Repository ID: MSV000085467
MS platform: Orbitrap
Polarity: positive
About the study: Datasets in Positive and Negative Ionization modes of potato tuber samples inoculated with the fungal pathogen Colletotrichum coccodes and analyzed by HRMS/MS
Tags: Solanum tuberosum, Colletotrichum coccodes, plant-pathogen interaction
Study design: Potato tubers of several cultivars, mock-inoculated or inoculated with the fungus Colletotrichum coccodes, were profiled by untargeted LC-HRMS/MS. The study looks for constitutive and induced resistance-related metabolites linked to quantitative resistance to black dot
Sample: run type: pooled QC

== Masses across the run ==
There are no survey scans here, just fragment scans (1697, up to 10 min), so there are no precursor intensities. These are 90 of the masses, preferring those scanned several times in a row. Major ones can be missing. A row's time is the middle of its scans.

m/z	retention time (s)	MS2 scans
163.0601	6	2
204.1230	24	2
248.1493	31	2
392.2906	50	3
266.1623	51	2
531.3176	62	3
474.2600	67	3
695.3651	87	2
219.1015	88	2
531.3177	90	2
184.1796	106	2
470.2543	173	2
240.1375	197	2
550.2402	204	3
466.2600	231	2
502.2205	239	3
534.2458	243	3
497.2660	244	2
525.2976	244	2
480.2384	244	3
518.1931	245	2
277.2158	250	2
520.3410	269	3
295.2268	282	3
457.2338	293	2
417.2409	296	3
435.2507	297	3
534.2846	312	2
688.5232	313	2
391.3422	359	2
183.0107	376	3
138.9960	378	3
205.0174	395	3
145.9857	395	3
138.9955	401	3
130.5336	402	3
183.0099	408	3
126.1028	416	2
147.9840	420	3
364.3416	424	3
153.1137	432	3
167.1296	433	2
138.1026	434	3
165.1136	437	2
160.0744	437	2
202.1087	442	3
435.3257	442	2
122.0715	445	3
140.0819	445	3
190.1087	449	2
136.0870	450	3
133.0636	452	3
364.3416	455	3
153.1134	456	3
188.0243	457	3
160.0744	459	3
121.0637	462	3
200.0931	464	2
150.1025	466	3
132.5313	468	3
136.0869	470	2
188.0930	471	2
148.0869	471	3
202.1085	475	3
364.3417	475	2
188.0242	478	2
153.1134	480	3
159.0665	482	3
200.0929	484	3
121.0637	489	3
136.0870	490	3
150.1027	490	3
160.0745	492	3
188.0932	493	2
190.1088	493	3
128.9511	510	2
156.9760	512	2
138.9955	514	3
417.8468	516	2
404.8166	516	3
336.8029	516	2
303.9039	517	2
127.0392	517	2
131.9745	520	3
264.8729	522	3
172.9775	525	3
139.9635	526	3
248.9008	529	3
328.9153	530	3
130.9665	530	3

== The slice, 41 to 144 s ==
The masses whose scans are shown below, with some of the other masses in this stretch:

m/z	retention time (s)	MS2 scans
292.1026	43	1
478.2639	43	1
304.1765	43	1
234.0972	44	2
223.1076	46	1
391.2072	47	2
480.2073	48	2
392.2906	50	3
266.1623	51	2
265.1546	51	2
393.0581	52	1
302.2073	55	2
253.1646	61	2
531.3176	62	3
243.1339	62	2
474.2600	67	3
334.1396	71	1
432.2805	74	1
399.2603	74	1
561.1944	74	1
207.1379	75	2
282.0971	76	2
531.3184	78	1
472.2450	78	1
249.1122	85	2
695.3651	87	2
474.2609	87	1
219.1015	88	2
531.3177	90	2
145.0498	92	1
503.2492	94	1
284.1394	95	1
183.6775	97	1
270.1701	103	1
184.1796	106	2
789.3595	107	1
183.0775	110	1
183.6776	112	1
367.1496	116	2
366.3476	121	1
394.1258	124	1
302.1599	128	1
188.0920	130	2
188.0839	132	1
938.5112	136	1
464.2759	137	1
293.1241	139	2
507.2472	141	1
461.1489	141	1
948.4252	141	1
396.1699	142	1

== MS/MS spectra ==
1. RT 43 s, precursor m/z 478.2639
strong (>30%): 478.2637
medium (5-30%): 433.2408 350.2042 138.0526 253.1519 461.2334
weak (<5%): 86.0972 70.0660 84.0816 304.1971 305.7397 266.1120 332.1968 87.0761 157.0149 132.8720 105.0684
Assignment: Ion C21H37N5NaO6+, likely [M+Na]+ of C21H37N5O6; structure open.
Annotated peaks:
- 70.0660 C4H8N+
- 84.0816 C5H10N+
- 86.0972 C5H12N+
- 138.0526 C5H9NNaO2+
- 266.1120 C10H17N3NaO4+
- 304.1971 C10H27N5NaO4+
- 332.1968 C18H26N3O3+
- 350.2042 C13H28N5O6+
- 478.2637 C21H37N5NaO6+ precursor

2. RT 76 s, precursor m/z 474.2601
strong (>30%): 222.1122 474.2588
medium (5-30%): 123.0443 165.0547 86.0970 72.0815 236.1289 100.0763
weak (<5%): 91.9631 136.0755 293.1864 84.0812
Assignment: Likely Di-dihydrocaffeoyl spermidine, O=C(CCc1ccc(O)c(O)c1)NCCCCNCCCNC(=O)CCc1ccc(O)c(O)c1 (C25H35N3O6, [M+H]+). Class: Phenols.
Chance of each structure for C25H35N3O6 [M+H]+:
- Di-dihydrocaffeoyl spermidine, O=C(CCc1ccc(O)c(O)c1)NCCCCNCCCNC(=O)CCc1ccc(O)c(O)c1 (81%)
- NCCCCN(CCCNC(=O)CCc1ccc(O)c(O)c1)C(=O)CCc1ccc(O)c(O)c1 (6%)
- NCCCNCCCCN(C(=O)CCc1ccc(O)c(O)c1)C(=O)CCc1ccc(O)c(O)c1 (3%)
- NCCCN(CCCCNC(=O)CCc1ccc(O)c(O)c1)C(=O)CCc1ccc(O)c(O)c1 (3%)
- not listed (7%)
Annotated peaks:
- 72.0815 C4H10N+
- 86.0970 C5H12N+
- 100.0763 C5H10NO+
- 123.0443 C7H7O2+ from *Cc1ccc(O)c(O)c1
- 165.0547 C9H9O3+ from *C(=O)CCc1ccc(O)c(O)c1
- 222.1122 C12H16NO3+ from *CCCNC(=O)CCc1ccc(O)c(O)c1
- 236.1289 C13H18NO3+ from *CCCCNC(=O)CCc1ccc(O)c(O)c1
- 474.2588 C25H36N3O6+ precursor

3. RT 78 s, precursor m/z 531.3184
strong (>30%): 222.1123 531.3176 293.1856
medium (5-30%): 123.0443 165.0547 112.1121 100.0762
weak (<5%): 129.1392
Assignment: Likely Kukoamine A, O=C(CCc1ccc(O)c(O)c1)NCCCNCCCCNCCCNC(=O)CCc1ccc(O)c(O)c1 (C28H42N4O6, [M+H]+).
Chance of each structure for C28H42N4O6 [M+H]+:
- Kukoamine A, O=C(CCc1ccc(O)c(O)c1)NCCCNCCCCNCCCNC(=O)CCc1ccc(O)c(O)c1 (82%)
- Kukoamine B, NCCCN(CCCCNCCCNC(=O)CCc1ccc(O)c(O)c1)C(=O)CCc1ccc(O)c(O)c1 (14%)
- not listed (4%)
Annotated peaks:
- 100.0762 C5H10NO+
- 112.1121 C7H14N+
- 123.0443 C7H7O2+ from *Cc1ccc(O)c(O)c1
- 165.0547 C9H9O3+ from *C(=O)CCc1ccc(O)c(O)c1
- 222.1123 C12H16NO3+ from *CCCNC(=O)CCc1ccc(O)c(O)c1
- 293.1856 C16H25N2O3+ from *CCCCNCCCNC(=O)CCc1ccc(O)c(O)c1
- 531.3176 C28H43N4O6+ precursor

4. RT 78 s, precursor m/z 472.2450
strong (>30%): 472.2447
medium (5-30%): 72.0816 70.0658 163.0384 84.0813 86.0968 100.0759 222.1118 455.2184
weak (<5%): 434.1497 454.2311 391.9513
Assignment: Ion C25H34N3O6+, likely [M+H]+ of C25H33N3O6; structure open.
Annotated peaks:
- 70.0658 C4H8N+
- 72.0816 C4H10N+
- 84.0813 C5H10N+
- 86.0968 C5H12N+
- 100.0759 C5H10NO+
- 163.0384 C9H7O3+
- 455.2184 C25H31N2O6+ (loss of NH3)
- 472.2447 C25H34N3O6+ precursor

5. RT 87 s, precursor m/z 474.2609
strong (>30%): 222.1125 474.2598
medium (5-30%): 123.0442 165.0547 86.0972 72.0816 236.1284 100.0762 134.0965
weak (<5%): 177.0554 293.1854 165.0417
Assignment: Likely Di-dihydrocaffeoyl spermidine, O=C(CCc1ccc(O)c(O)c1)NCCCCNCCCNC(=O)CCc1ccc(O)c(O)c1 (C25H35N3O6, [M+H]+). Class: Phenols.
Chance of each structure for C25H35N3O6 [M+H]+:
- Di-dihydrocaffeoyl spermidine, O=C(CCc1ccc(O)c(O)c1)NCCCCNCCCNC(=O)CCc1ccc(O)c(O)c1 (81%)
- NCCCCN(CCCNC(=O)CCc1ccc(O)c(O)c1)C(=O)CCc1ccc(O)c(O)c1 (6%)
- NCCCNCCCCN(C(=O)CCc1ccc(O)c(O)c1)C(=O)CCc1ccc(O)c(O)c1 (3%)
- NCCCN(CCCCNC(=O)CCc1ccc(O)c(O)c1)C(=O)CCc1ccc(O)c(O)c1 (3%)
- not listed (7%)
Annotated peaks:
- 72.0816 C4H10N+
- 86.0972 C5H12N+
- 100.0762 C5H10NO+
- 123.0442 C7H7O2+ from *Cc1ccc(O)c(O)c1
- 134.0965 C9H12N+
- 165.0547 C9H9O3+ from *C(=O)CCc1ccc(O)c(O)c1
- 222.1125 C12H16NO3+ from *CCCNC(=O)CCc1ccc(O)c(O)c1
- 236.1284 C13H18NO3+ from *CCCCNC(=O)CCc1ccc(O)c(O)c1
- 474.2598 C25H36N3O6+ precursor

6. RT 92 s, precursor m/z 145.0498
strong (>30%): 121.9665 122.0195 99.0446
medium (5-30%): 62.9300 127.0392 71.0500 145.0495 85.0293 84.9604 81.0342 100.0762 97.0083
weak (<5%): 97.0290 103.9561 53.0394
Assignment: Ion formula C6H9O4+; adduct and structure open. Some main peaks are unassigned, so the spectrum may be mixed.

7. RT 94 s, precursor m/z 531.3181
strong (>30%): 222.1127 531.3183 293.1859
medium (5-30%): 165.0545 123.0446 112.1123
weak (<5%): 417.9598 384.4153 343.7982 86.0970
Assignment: Likely Kukoamine A, O=C(CCc1ccc(O)c(O)c1)NCCCNCCCCNCCCNC(=O)CCc1ccc(O)c(O)c1 (C28H42N4O6, [M+H]+).
Chance of each structure for C28H42N4O6 [M+H]+:
- Kukoamine A, O=C(CCc1ccc(O)c(O)c1)NCCCNCCCCNCCCNC(=O)CCc1ccc(O)c(O)c1 (82%)
- Kukoamine B, NCCCN(CCCCNCCCNC(=O)CCc1ccc(O)c(O)c1)C(=O)CCc1ccc(O)c(O)c1 (14%)
- not listed (4%)
Annotated peaks:
- 112.1123 C7H14N+
- 123.0446 C7H7O2+ from *Cc1ccc(O)c(O)c1
- 165.0545 C9H9O3+ from *C(=O)CCc1ccc(O)c(O)c1
- 222.1127 C12H16NO3+ from *CCCNC(=O)CCc1ccc(O)c(O)c1
- 293.1859 C16H25N2O3+ from *CCCCNCCCNC(=O)CCc1ccc(O)c(O)c1
- 531.3183 C28H43N4O6+ precursor

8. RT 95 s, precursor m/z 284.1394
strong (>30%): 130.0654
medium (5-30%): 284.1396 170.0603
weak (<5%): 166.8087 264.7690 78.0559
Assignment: [M+H]+ of C16H17N3O2; probably cyclo(L-Trp-L-Pro), O=C1NC(Cc2c[nH]c3ccccc23)C(=O)N2CCCC12 or a near isomer.
Chance of each structure for C16H17N3O2 [M+H]+:
- cyclo(L-Trp-L-Pro), O=C1NC(Cc2c[nH]c3ccccc23)C(=O)N2CCCC12 (48%)
- O=C1NC(Cc2cc3ccccc3[nH]2)C(=O)N2CCCC12 (4%)
- not listed (48%)
Annotated peaks:
- 78.0559 C2H8NO2+
- 130.0654 C9H8N+
- 170.0603 C11H8NO+
- 284.1396 C16H18N3O2+ precursor

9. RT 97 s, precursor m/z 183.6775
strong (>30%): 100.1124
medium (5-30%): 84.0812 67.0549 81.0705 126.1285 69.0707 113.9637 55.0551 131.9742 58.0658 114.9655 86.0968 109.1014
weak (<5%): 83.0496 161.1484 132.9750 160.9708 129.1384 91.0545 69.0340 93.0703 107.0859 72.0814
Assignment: Unknown.

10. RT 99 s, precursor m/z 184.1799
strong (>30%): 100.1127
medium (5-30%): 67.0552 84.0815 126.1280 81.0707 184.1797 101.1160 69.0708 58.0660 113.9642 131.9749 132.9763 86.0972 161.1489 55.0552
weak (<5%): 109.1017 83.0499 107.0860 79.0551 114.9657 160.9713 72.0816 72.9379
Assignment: Fragments with one fitting formula: 126.1280 C8H16N+, 100.1127 C6H14N+, 86.0972 C5H12N+, 84.0815 C5H10N+.

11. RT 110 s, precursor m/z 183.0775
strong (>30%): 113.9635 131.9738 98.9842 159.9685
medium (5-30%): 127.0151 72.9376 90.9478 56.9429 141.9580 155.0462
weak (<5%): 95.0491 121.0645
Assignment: Best ion formula, uncertain: C6H16O4P+. This scan alone may not settle the call. Some main peaks are unassigned, so the spectrum may be mixed.

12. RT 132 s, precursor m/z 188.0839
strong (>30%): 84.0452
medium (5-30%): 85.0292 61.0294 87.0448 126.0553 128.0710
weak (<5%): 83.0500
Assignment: Ranked ion formulas (unconfirmed): C8H15NO2P+ 0.30. Fragments with one fitting formula: 84.0452 C4H6NO+.

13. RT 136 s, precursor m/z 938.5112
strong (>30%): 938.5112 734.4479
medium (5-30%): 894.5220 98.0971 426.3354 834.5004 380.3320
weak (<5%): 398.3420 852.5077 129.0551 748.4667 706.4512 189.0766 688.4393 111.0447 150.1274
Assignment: Precursor loses CO2 to 894.5220. Fragments with one fitting formula: 129.0551 C6H9O3+, 98.0971 C6H12N+.

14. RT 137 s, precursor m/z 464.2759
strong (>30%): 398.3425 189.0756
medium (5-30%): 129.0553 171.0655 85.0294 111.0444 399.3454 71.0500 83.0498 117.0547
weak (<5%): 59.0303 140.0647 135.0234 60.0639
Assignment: Fragments with one fitting formula: 129.0553 C6H9O3+, 117.0547 C5H9O3+, 111.0444 C6H7O2+, 83.0498 C5H7O+.

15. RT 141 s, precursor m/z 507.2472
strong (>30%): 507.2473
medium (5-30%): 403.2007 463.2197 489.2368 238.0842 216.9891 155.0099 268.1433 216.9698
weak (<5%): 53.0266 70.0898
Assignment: Best ion formula, uncertain: C27H36N2NaO6+. Another ion of the same compound would help confirm this.
Annotated peaks:
- 238.0842 C13H13NNaO2+
- 463.2197 C25H32N2NaO5+ (loss of C2H4O)
- 489.2368 C27H34N2NaO5+ (loss of H2O)
- 507.2473 C27H36N2NaO6+ precursor

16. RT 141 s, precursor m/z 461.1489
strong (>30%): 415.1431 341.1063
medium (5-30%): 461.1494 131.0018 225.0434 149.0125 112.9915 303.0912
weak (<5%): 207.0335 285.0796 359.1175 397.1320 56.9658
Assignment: Ranked ion formulas (unconfirmed): C21H25N4O6S+ 0.58. The first would be C21H24N4O6S as [M+H]+. If C21H25N4O6S+: fragments: 415.1431 C20H23N4O4S+, 285.0796 C13H17O5S+, 225.0434 C7H13O6S+. Precursor loses CH2O2 to 415.1431.

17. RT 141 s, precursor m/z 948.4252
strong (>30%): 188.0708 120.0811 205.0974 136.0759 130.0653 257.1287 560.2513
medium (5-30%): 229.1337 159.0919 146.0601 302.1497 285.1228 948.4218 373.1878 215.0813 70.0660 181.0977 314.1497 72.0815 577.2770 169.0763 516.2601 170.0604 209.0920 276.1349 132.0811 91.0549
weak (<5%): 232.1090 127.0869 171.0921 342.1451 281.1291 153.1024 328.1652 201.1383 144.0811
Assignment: Ion C49H58N9O11+, likely [M+H]+ of C49H57N9O11; structure open.
Annotated peaks:
- 70.0660 C4H8N+
- 72.0815 C4H10N+
- 91.0549 C7H7+
- 120.0811 C8H10N+
- 127.0869 C6H11N2O+
- 130.0653 C9H8N+
- 132.0811 C9H10N+
- 136.0759 C8H10NO+
- 146.0601 C9H8NO+
- 159.0919 C10H11N2+
- 169.0763 C11H9N2+
- 170.0604 C11H8NO+
- 181.0977 C9H13N2O2+
- 188.0708 C11H10NO2+
- 205.0974 C11H13N2O2+
- 209.0920 C10H13N2O3+
- 215.0813 C12H11N2O2+
- 229.1337 C14H17N2O+
- 232.1090 C12H14N3O2+
- 257.1287 C15H17N2O2+
- 276.1349 C14H18N3O3+
- 302.1497 C16H20N3O3+
- 314.1497 C17H20N3O3+
- 948.4218 C49H58N9O11+ precursor

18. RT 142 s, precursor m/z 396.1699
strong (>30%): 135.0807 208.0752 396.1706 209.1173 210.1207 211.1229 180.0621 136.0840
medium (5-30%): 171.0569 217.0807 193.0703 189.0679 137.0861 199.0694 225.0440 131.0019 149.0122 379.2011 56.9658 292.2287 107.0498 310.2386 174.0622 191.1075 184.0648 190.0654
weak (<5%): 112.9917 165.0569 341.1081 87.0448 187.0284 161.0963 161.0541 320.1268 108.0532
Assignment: Fragments with one fitting formula: 135.0807 C9H11O+, 107.0498 C7H7O+.

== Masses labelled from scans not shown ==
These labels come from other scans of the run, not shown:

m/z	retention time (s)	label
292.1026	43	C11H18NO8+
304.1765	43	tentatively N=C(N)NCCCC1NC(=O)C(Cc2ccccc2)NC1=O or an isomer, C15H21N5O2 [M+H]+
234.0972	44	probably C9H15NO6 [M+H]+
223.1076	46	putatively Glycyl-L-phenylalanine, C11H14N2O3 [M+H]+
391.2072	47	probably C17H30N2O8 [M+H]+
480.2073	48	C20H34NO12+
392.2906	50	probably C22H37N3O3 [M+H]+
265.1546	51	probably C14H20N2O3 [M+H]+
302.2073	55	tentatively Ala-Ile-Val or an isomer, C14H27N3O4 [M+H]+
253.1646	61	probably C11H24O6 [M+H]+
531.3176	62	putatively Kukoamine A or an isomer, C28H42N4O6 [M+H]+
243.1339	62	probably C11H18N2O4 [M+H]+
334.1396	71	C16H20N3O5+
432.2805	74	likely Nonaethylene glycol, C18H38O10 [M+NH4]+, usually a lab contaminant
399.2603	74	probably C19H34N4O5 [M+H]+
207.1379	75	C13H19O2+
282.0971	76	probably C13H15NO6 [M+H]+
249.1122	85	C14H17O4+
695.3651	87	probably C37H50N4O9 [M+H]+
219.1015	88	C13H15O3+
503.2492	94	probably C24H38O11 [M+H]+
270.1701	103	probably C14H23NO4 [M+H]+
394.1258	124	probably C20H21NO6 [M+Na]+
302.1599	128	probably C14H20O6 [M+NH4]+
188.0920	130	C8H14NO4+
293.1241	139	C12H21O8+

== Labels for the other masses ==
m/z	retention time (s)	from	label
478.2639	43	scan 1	probably C21H37N5O6 [M+Na]+
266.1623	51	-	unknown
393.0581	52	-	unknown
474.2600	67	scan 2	likely Di-dihydrocaffeoyl spermidine, C25H35N3O6 [M+H]+
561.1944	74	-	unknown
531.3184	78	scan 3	likely Kukoamine A, C28H42N4O6 [M+H]+
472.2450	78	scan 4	probably C25H33N3O6 [M+H]+
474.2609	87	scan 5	likely Di-dihydrocaffeoyl spermidine, C25H35N3O6 [M+H]+
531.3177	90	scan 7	likely Kukoamine A, C28H42N4O6 [M+H]+
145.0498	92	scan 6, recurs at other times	probably C6H9O4+ (the spectrum may be mixed) (perhaps background, or a peak's tail)
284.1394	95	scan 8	likely cyclo(L-Trp-L-Pro) or an isomer, C16H17N3O2 [M+H]+
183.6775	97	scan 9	unknown
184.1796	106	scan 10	unknown
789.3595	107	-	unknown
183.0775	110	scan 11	tentatively C6H16O4P+ (the spectrum may be mixed)
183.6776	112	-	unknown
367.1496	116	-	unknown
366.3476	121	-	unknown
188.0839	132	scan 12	unknown
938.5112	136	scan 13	unknown
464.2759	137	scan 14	unknown
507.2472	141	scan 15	tentatively C27H36N2NaO6+
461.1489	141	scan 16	unknown
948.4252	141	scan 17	probably C49H57N9O11 [M+H]+
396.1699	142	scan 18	unknown